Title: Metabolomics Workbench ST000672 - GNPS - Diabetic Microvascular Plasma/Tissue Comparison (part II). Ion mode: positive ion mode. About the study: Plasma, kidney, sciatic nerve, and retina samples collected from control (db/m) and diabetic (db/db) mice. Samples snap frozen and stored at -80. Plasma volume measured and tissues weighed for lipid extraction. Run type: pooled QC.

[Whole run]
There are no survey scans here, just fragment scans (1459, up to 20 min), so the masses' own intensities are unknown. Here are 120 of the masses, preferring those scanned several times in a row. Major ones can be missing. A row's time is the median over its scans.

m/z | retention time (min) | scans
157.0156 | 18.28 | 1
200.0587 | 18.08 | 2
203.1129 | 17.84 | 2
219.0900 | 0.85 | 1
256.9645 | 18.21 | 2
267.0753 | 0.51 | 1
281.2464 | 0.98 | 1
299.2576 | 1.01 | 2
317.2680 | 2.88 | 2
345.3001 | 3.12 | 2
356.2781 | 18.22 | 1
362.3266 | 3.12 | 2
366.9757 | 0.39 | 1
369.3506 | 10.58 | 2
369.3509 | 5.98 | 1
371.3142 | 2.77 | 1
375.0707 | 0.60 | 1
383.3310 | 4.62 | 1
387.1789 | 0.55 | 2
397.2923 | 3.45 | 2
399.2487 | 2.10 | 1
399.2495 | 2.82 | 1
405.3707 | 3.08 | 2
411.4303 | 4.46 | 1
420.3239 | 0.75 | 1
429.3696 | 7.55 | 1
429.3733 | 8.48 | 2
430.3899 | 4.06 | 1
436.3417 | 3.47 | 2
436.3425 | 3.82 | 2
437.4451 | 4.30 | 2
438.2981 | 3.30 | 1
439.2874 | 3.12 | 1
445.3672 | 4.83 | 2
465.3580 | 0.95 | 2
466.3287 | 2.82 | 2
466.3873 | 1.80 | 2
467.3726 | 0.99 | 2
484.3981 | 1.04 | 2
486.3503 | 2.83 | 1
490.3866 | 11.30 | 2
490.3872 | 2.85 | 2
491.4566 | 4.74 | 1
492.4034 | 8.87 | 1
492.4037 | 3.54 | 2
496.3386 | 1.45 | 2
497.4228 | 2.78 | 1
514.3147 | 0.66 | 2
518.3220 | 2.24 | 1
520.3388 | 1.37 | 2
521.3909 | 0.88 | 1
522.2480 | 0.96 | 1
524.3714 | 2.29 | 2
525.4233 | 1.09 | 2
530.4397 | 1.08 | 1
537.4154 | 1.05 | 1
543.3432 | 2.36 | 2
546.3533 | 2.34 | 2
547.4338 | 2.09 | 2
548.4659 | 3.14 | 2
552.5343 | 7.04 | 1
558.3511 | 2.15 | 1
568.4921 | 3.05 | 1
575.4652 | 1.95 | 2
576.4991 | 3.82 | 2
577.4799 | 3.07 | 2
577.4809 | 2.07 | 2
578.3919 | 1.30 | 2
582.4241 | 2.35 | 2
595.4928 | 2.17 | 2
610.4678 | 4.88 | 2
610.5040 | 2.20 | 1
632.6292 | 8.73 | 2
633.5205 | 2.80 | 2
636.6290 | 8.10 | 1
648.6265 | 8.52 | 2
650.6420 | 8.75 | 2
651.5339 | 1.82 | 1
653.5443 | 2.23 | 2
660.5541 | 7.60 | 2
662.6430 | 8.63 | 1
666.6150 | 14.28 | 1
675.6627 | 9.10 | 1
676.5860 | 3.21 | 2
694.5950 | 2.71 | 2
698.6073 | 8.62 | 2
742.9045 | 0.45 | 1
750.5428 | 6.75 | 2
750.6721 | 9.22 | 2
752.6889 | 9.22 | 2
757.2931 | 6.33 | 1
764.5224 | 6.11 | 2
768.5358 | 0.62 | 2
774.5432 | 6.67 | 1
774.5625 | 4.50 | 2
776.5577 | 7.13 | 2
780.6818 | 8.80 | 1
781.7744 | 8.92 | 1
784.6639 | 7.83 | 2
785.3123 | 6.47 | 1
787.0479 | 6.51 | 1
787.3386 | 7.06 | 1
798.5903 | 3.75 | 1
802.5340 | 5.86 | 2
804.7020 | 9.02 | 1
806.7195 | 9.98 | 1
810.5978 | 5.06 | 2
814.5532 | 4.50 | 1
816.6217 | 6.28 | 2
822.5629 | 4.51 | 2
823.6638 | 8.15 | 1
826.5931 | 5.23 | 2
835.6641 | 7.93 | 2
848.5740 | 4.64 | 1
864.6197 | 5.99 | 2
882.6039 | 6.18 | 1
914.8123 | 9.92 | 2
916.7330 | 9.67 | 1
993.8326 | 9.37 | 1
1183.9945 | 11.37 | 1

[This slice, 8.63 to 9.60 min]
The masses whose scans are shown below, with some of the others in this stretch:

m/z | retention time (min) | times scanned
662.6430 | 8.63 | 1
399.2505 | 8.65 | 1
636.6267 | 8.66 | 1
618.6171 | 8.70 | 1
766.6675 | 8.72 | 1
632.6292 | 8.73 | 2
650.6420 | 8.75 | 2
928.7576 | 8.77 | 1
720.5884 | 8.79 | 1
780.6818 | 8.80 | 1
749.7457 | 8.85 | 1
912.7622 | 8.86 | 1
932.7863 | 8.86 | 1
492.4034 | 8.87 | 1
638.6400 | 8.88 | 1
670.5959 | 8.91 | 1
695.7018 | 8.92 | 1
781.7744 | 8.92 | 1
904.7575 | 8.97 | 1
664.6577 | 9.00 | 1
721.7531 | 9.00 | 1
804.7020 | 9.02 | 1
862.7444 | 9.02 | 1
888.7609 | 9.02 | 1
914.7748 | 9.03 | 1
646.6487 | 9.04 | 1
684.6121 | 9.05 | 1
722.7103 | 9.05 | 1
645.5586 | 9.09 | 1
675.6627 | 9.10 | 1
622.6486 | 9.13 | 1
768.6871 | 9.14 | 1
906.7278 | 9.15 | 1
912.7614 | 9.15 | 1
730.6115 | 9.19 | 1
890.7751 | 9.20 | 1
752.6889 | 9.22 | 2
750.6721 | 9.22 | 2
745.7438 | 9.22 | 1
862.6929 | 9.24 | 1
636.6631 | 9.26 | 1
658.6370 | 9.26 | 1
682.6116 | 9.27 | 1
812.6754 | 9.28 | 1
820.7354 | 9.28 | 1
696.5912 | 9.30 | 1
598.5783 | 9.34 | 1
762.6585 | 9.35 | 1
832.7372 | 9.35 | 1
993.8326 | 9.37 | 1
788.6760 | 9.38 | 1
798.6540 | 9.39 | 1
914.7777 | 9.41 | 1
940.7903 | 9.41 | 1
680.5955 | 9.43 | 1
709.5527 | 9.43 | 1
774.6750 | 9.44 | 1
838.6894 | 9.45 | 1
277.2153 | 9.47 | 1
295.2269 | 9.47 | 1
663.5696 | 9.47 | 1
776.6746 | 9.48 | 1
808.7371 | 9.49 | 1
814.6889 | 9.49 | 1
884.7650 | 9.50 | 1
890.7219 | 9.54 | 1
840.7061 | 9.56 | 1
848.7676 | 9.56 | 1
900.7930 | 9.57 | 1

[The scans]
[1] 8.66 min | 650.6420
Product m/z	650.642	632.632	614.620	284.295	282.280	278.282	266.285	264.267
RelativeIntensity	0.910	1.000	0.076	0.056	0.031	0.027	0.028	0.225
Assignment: Tentatively the lipid Cer 42:1;O2 (C42H83NO3, [M+H]+).
Fragment ions: 284.295 = C18H38NO+ | 632.632 = C42H82NO2+ (loss of H2O) | 650.642 = C42H84NO3+ (precursor)

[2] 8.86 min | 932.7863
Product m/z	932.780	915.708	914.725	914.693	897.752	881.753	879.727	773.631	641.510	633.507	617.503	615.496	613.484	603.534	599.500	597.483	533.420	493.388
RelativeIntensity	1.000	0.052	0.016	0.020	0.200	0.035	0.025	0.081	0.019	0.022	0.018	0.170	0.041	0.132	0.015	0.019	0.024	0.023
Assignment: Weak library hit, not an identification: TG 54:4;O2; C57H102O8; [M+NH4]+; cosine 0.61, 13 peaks. No formula scored well. Losses from the precursor: H2O + NH3 to 897.752.

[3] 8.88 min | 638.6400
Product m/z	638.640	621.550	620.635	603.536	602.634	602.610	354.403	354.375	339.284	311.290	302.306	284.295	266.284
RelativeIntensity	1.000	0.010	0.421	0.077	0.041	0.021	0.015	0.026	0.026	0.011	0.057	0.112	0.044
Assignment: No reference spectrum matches. Candidate ion formulas, none certain: C41H84NO3+ 0.35. Losses from the precursor: H2O to 620.635.

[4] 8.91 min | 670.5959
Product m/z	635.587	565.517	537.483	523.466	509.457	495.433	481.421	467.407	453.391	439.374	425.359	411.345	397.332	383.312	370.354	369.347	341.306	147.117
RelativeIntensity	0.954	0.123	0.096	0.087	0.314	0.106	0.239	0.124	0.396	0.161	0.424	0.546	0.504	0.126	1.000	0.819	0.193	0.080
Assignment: Ion formula probably C40H80NO6+. A better scan would help confirm this.

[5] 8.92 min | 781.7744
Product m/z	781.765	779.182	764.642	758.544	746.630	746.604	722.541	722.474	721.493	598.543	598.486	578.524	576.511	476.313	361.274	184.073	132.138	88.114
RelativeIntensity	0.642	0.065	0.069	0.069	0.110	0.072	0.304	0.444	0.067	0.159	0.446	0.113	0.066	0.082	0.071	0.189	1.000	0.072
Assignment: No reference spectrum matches. No formula scored well. Low-mass fragments fit 132.138 C7H18NO+.

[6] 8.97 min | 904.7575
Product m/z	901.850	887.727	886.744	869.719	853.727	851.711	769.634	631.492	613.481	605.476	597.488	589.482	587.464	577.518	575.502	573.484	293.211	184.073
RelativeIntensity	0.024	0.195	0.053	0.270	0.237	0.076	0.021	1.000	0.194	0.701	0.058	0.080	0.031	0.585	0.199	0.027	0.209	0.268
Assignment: Ion formula probably C55H102NO8+.
Fragment ions: 293.211 = C18H29O3+ | 575.502 = C37H67O4+ | 577.518 = C37H69O4+ | 589.482 = C37H65O5+ | 605.476 = C37H65O6+ | 631.492 = C39H67O6+ | 851.711 = C55H95O6+ (loss of 2 H2O + NH3) | 869.719 = C55H97O7+ (loss of H2O + NH3)

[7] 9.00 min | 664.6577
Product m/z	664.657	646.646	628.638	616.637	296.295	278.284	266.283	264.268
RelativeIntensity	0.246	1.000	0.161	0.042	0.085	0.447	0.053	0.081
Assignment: Ion formula C43H86NO3+; adduct and structure open.

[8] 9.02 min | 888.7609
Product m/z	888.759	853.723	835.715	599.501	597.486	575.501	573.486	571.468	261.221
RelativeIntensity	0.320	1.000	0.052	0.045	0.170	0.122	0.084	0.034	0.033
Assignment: Ion formula probably C55H102NO7+. A better scan would help confirm this.

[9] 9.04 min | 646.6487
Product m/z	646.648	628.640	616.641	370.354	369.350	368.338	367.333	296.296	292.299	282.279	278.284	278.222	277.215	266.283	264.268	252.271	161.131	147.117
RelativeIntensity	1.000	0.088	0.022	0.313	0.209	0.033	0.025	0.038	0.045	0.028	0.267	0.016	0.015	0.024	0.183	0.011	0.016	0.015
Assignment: Ion formula C43H84NO2+; adduct and structure open. Class: Sphingolipids.
Fragment ions: 147.117 = C11H15+ | 264.268 = C18H34N+ | 277.215 = C18H29O2+ | 278.284 = C19H36N+ | 282.279 = C18H36NO+ | 292.299 = C20H38N+ | 296.296 = C19H38NO+ | 616.641 = C42H82NO+ (loss of CH2O) | 628.640 = C43H82NO+ (loss of H2O) | 646.648 = C43H84NO2+ (precursor)

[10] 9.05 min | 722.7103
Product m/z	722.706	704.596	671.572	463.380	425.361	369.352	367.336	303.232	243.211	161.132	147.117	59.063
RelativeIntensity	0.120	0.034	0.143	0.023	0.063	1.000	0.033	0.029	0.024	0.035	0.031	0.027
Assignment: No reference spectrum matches. Candidate ion formulas, none certain: C50H92NO+ 0.20.

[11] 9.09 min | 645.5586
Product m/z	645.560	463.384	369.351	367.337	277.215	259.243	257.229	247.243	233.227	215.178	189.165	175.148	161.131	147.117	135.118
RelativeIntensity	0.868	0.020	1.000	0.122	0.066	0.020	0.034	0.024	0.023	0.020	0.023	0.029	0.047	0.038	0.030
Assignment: Tentatively the lipid CE 18:4 (C45H72O2, [M+H]+).
Fragment ions: 367.337 = C27H43+ | 369.351 = C27H45+ | 645.560 = C45H73O2+ (precursor)

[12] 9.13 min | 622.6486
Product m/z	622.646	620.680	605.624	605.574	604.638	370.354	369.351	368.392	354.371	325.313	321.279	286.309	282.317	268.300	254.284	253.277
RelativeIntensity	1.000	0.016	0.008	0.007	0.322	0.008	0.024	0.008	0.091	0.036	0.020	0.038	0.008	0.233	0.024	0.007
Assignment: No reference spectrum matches. Candidate ion formulas, none certain: C41H84NO2+ 0.95. The first would be C41H83NO2 as [M+H]+. Under C41H84NO2+: fragments: 604.638 C41H82NO+, 286.309 C18H40NO+, 268.300 C18H38N+, 254.284 C17H36N+.

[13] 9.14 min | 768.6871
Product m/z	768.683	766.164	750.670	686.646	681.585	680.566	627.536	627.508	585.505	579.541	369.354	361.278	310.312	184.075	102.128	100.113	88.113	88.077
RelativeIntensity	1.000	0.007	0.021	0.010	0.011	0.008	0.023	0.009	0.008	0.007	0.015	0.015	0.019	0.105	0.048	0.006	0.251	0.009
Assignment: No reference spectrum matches. No formula scored well. Low-mass fragments fit 102.128 C6H16N+, 88.113 C5H14N+.

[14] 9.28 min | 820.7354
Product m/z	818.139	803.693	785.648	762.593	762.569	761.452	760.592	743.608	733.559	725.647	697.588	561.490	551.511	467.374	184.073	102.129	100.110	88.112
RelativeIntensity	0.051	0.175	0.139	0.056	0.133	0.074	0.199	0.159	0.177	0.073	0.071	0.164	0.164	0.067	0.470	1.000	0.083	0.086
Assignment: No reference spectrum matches. No formula scored well. Low-mass fragments fit 102.129 C6H16N+, 88.112 C5H14N+.

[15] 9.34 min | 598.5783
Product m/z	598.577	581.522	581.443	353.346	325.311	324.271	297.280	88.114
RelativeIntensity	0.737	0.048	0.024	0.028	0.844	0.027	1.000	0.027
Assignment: Ion C37H76NO4+, likely [M+NH4]+ of C37H72O4; structure open.
Candidates for C37H72O4 [M+NH4]+, with the chance of each: 2-hexadecanoyloxypropyl octadecanoate, CCCCCCCCCCCCCCCCCC(=O)OCC(C)OC(=O)CCCCCCCCCCCCCCC (0.23) | 1-hexadecanoyloxypropan-2-yl octadecanoate, CCCCCCCCCCCCCCCCCC(=O)OC(C)COC(=O)CCCCCCCCCCCCCCC (0.17) | 3-hexadecanoyloxypropyl octadecanoate, CCCCCCCCCCCCCCCCCC(=O)OCCCOC(=O)CCCCCCCCCCCCCCC (0.03) | not listed (0.57)
Fragment ions: 297.280 = C19H37O2+ | 325.311 = C21H41O2+ | 598.577 = C37H76NO4+ (precursor)

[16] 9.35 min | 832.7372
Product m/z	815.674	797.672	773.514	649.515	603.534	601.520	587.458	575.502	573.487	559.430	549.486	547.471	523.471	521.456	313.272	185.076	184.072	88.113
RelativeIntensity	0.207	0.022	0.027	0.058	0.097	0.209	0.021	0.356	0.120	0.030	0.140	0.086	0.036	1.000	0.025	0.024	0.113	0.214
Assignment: Ion formula C52H98NO6+; adduct and structure open. Class: Glycerolipids.
Fragment ions: 521.456 = C33H61O4+ | 547.471 = C35H63O4+ | 549.486 = C35H65O4+ | 573.487 = C37H65O4+ | 575.502 = C37H67O4+ | 601.520 = C39H69O4+ | 603.534 = C39H71O4+

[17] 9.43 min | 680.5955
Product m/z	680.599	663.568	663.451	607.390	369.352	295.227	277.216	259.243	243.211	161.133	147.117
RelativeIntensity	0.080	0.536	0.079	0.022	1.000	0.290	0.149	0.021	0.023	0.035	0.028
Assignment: Ion C45H78NO3+, likely [M+NH4]+ of C45H74O3; structure open.
Candidates for C45H74O3 [M+NH4]+, with the chance of each: CCCCCc1oc(CCCCCCC(=O)OC2CCC3(C)C(=CCC4C3CCC3(C)C(C(C)CCCC(C)C)CCC43)C2)c(C)c1C (0.14) | CCCc1oc(CCCCCCCCC(=O)OC2CCC3(C)C(=CCC4C3CCC3(C)C(C(C)CCCC(C)C)CCC43)C2)c(C)c1C (0.10) | not listed (0.76)
Fragment ions: 277.216 = C18H29O2+ | 295.227 = C18H31O3+ | 369.352 = C27H45+ | 663.568 = C45H75O3+ (loss of NH3) | 680.599 = C45H78NO3+ (precursor)

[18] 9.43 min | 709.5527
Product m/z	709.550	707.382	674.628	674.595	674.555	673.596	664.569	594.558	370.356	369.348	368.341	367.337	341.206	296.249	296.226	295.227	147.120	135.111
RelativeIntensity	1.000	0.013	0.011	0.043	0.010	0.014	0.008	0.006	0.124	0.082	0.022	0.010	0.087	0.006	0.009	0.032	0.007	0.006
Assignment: Tentatively the lipid CE 20:5;O (C47H74O3, [M+Na]+). Another ion of the same compound would help confirm this.
Fragment ions: 367.337 = C27H43+ | 709.550 = C47H74NaO3+ (precursor)

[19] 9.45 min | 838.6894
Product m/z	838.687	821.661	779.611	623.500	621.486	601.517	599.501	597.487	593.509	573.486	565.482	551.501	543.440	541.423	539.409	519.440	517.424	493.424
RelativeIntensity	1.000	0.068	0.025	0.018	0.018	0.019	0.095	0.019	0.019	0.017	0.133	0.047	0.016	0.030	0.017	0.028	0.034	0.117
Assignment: [M+NH4]+ of TG 50:7, C53H88O6 (rule-based lipid annotation). Only the total of carbons and double bonds is known.
Fragment ions: 493.424 = C31H57O4+ | 517.424 = C33H57O4+ | 519.440 = C33H59O4+ | 539.409 = C35H55O4+ | 541.423 = C35H57O4+ | 543.440 = C35H59O4+ | 551.501 = C35H67O4+ | 565.482 = C35H65O5+ | 573.486 = C37H65O4+ | 597.487 = C39H65O4+ | 599.501 = C39H67O4+ | 601.517 = C39H69O4+ | 621.486 = C41H65O4+ | 821.661 = C53H89O6+ (loss of NH3) | 838.687 = C53H92NO6+ (precursor)

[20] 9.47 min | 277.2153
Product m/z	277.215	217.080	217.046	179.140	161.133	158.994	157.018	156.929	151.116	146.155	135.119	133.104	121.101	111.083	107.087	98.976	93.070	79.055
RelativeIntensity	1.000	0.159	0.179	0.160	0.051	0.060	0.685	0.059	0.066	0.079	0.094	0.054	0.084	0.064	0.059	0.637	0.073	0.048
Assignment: Ion formula C18H29O2+; adduct and structure open. Another ion of the same compound would help confirm this. Some main peaks are unassigned, so the spectrum may be mixed.

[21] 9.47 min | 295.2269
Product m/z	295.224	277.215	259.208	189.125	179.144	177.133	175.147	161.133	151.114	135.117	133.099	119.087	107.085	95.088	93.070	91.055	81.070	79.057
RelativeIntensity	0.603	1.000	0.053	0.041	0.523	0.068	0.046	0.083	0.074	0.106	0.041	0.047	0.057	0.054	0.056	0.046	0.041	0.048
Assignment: Tentative: FA 18:3;O (C18H30O3, [M+H]+).
Fragment ions: 81.070 = C6H9+ | 91.055 = C7H7+ | 93.070 = C7H9+ | 107.085 = C8H11+ (loss of C10H20O3) | 135.117 = C10H15+ (loss of C8H16O3) | 161.133 = C12H17+ (loss of C6H14O3) | 179.144 = C12H19O+ (loss of C6H12O2) | 277.215 = C18H29O2+ (loss of H2O)

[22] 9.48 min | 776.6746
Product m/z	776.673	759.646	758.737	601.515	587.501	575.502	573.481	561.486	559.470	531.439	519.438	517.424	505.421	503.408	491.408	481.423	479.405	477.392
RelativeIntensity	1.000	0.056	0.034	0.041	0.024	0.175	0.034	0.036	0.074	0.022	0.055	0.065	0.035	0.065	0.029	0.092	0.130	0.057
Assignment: triacylglycerol; TG 45:3; C48H86O6; [M+NH4]+.
Fragment ions: 477.392 = C30H53O4+ | 491.408 = C31H55O4+ | 503.408 = C32H55O4+ | 517.424 = C33H57O4+ | 519.438 = C33H59O4+ | 531.439 = C34H59O4+ | 559.470 = C36H63O4+ | 561.486 = C36H65O4+ | 575.502 = C37H67O4+ | 587.501 = C38H67O4+ (loss of C10H23NO2) | 776.673 = C48H90NO6+ (precursor)

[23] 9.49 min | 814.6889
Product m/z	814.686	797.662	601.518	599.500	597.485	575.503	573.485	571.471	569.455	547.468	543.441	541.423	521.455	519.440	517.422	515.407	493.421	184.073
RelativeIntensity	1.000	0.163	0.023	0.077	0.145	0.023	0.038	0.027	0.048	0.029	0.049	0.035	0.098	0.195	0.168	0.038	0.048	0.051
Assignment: Lipid: TG 48:5 (C51H88O6, [M+NH4]+). Sum composition; the individual chains are not resolved.
Fragment ions: 515.407 = C33H55O4+ | 519.440 = C33H59O4+ | 521.455 = C33H61O4+ | 541.423 = C35H57O4+ | 543.441 = C35H59O4+ | 569.455 = C37H61O4+ | 571.471 = C37H63O4+ | 573.485 = C37H65O4+ | 575.503 = C37H67O4+ | 597.485 = C39H65O4+ | 601.518 = C39H69O4+ | 797.662 = C51H89O6+ (loss of NH3) | 814.686 = C51H92NO6+ (precursor)

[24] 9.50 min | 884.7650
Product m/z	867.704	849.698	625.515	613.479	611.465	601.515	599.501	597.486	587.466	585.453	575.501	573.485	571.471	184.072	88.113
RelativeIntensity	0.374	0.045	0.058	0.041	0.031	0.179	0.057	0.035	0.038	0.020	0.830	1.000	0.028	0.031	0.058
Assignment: Level 3: TG 53:5 | C56H98O6 | [M+NH4]+.
Fragment ions: 88.113 = C5H14N+ | 573.485 = C37H65O4+ | 575.501 = C37H67O4+ | 599.501 = C39H67O4+

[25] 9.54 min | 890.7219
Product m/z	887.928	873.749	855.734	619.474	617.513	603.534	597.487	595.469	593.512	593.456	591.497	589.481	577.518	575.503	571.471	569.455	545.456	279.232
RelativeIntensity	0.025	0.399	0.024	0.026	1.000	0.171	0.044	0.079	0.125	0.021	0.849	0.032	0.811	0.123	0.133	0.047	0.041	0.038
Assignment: Ion formula probably C57H96NO6+.
Fragment ions: 545.456 = C35H61O4+ | 569.455 = C37H61O4+ | 571.471 = C37H63O4+ | 575.503 = C37H67O4+ | 577.518 = C37H69O4+ | 591.497 = C37H67O5+ | 593.512 = C37H69O5+ | 597.487 = C39H65O4+ | 603.534 = C39H71O4+ | 617.513 = C39H69O5+

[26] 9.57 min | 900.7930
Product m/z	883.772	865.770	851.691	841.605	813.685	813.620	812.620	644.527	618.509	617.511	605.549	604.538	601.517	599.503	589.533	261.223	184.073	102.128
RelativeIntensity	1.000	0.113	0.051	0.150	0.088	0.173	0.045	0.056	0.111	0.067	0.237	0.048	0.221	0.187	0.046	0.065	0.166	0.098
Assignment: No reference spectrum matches. No formula scored well. Losses from the precursor: NH3 to 883.772. Low-mass fragments fit 102.128 C6H16N+.

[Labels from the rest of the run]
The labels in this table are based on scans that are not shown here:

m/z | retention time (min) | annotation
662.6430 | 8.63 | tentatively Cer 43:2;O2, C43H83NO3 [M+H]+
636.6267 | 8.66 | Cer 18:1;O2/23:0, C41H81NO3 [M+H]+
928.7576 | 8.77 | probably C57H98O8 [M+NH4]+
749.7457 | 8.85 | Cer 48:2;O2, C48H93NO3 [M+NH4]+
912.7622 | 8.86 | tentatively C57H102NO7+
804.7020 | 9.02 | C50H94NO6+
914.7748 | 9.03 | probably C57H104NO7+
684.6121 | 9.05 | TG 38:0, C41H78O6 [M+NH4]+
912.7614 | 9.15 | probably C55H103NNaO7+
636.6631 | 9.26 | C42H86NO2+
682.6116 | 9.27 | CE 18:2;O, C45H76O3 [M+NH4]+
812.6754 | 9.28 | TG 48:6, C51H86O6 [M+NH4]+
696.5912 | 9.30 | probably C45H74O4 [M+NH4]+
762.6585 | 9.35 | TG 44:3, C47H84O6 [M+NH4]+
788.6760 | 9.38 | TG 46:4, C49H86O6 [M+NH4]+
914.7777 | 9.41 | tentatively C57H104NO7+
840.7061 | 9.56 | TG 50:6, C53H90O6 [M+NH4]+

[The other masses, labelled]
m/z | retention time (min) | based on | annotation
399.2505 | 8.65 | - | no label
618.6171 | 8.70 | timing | probably [M+H-H2O]+ of the molecule that gives 636.6267 (Cer 18:1;O2/23:0)
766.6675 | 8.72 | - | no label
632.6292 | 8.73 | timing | probably [M+H-H2O]+ of the molecule that gives 650.6420 (tentatively Cer 42:1;O2)
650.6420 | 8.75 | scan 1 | tentatively Cer 42:1;O2, C42H83NO3 [M+H]+
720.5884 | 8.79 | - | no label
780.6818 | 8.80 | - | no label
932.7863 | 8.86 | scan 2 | no label
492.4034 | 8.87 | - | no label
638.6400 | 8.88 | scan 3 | no label
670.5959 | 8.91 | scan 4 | tentatively C40H80NO6+
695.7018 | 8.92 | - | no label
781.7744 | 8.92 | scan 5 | no label
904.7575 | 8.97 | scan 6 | tentatively C55H102NO8+
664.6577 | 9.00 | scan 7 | probably C43H86NO3+
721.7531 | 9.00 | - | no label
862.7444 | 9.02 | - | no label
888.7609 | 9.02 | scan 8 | tentatively C55H102NO7+
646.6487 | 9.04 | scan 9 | C43H84NO2+
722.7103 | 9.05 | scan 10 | no label
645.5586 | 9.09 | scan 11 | tentatively CE 18:4, C45H72O2 [M+H]+
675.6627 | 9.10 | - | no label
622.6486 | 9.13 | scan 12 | no label
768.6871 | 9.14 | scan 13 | no label
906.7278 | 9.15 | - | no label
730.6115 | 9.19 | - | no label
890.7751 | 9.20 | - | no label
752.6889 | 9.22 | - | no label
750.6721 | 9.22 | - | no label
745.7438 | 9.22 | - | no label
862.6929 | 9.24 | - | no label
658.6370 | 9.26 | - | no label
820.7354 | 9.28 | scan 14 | no label
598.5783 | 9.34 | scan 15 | probably C37H72O4 [M+NH4]+
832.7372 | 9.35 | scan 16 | C52H98NO6+
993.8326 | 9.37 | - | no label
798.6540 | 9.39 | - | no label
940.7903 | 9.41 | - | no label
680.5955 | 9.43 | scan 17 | probably C45H74O3 [M+NH4]+
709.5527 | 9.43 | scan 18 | tentatively CE 20:5;O, C47H74O3 [M+Na]+
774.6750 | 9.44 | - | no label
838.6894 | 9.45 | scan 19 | TG 50:7, C53H88O6 [M+NH4]+
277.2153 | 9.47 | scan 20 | probably C18H29O2+ (the spectrum may be mixed)
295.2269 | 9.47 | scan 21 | tentatively FA 18:3;O or an isomer, C18H30O3 [M+H]+
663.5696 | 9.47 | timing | probably [M+H]+ of the molecule that gives 680.5955 (C45H74O3)
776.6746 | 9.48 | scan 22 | TG 45:3, C48H86O6 [M+NH4]+
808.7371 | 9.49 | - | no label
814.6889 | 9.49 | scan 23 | TG 48:5, C51H88O6 [M+NH4]+
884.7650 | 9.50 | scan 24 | TG 53:5, C56H98O6 [M+NH4]+
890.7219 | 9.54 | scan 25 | tentatively C57H96NO6+
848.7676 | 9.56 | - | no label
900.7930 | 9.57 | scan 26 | no label

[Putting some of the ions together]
- At 8.66 min, 2 masses probably come from one molecule, Cer 18:1;O2/23:0 (C41H81NO3): 636.6267 [M+H]+ and 618.6171 [M+H-H2O]+.
- At 8.75 min, 2 masses probably come from one molecule, tentatively Cer 42:1;O2 (C42H83NO3): 650.6420 [M+H]+ and 632.6292 [M+H-H2O]+.
- At 9.43 min, 2 masses probably come from one molecule, C45H74O3: 680.5955 [M+NH4]+ and 663.5696 [M+H]+.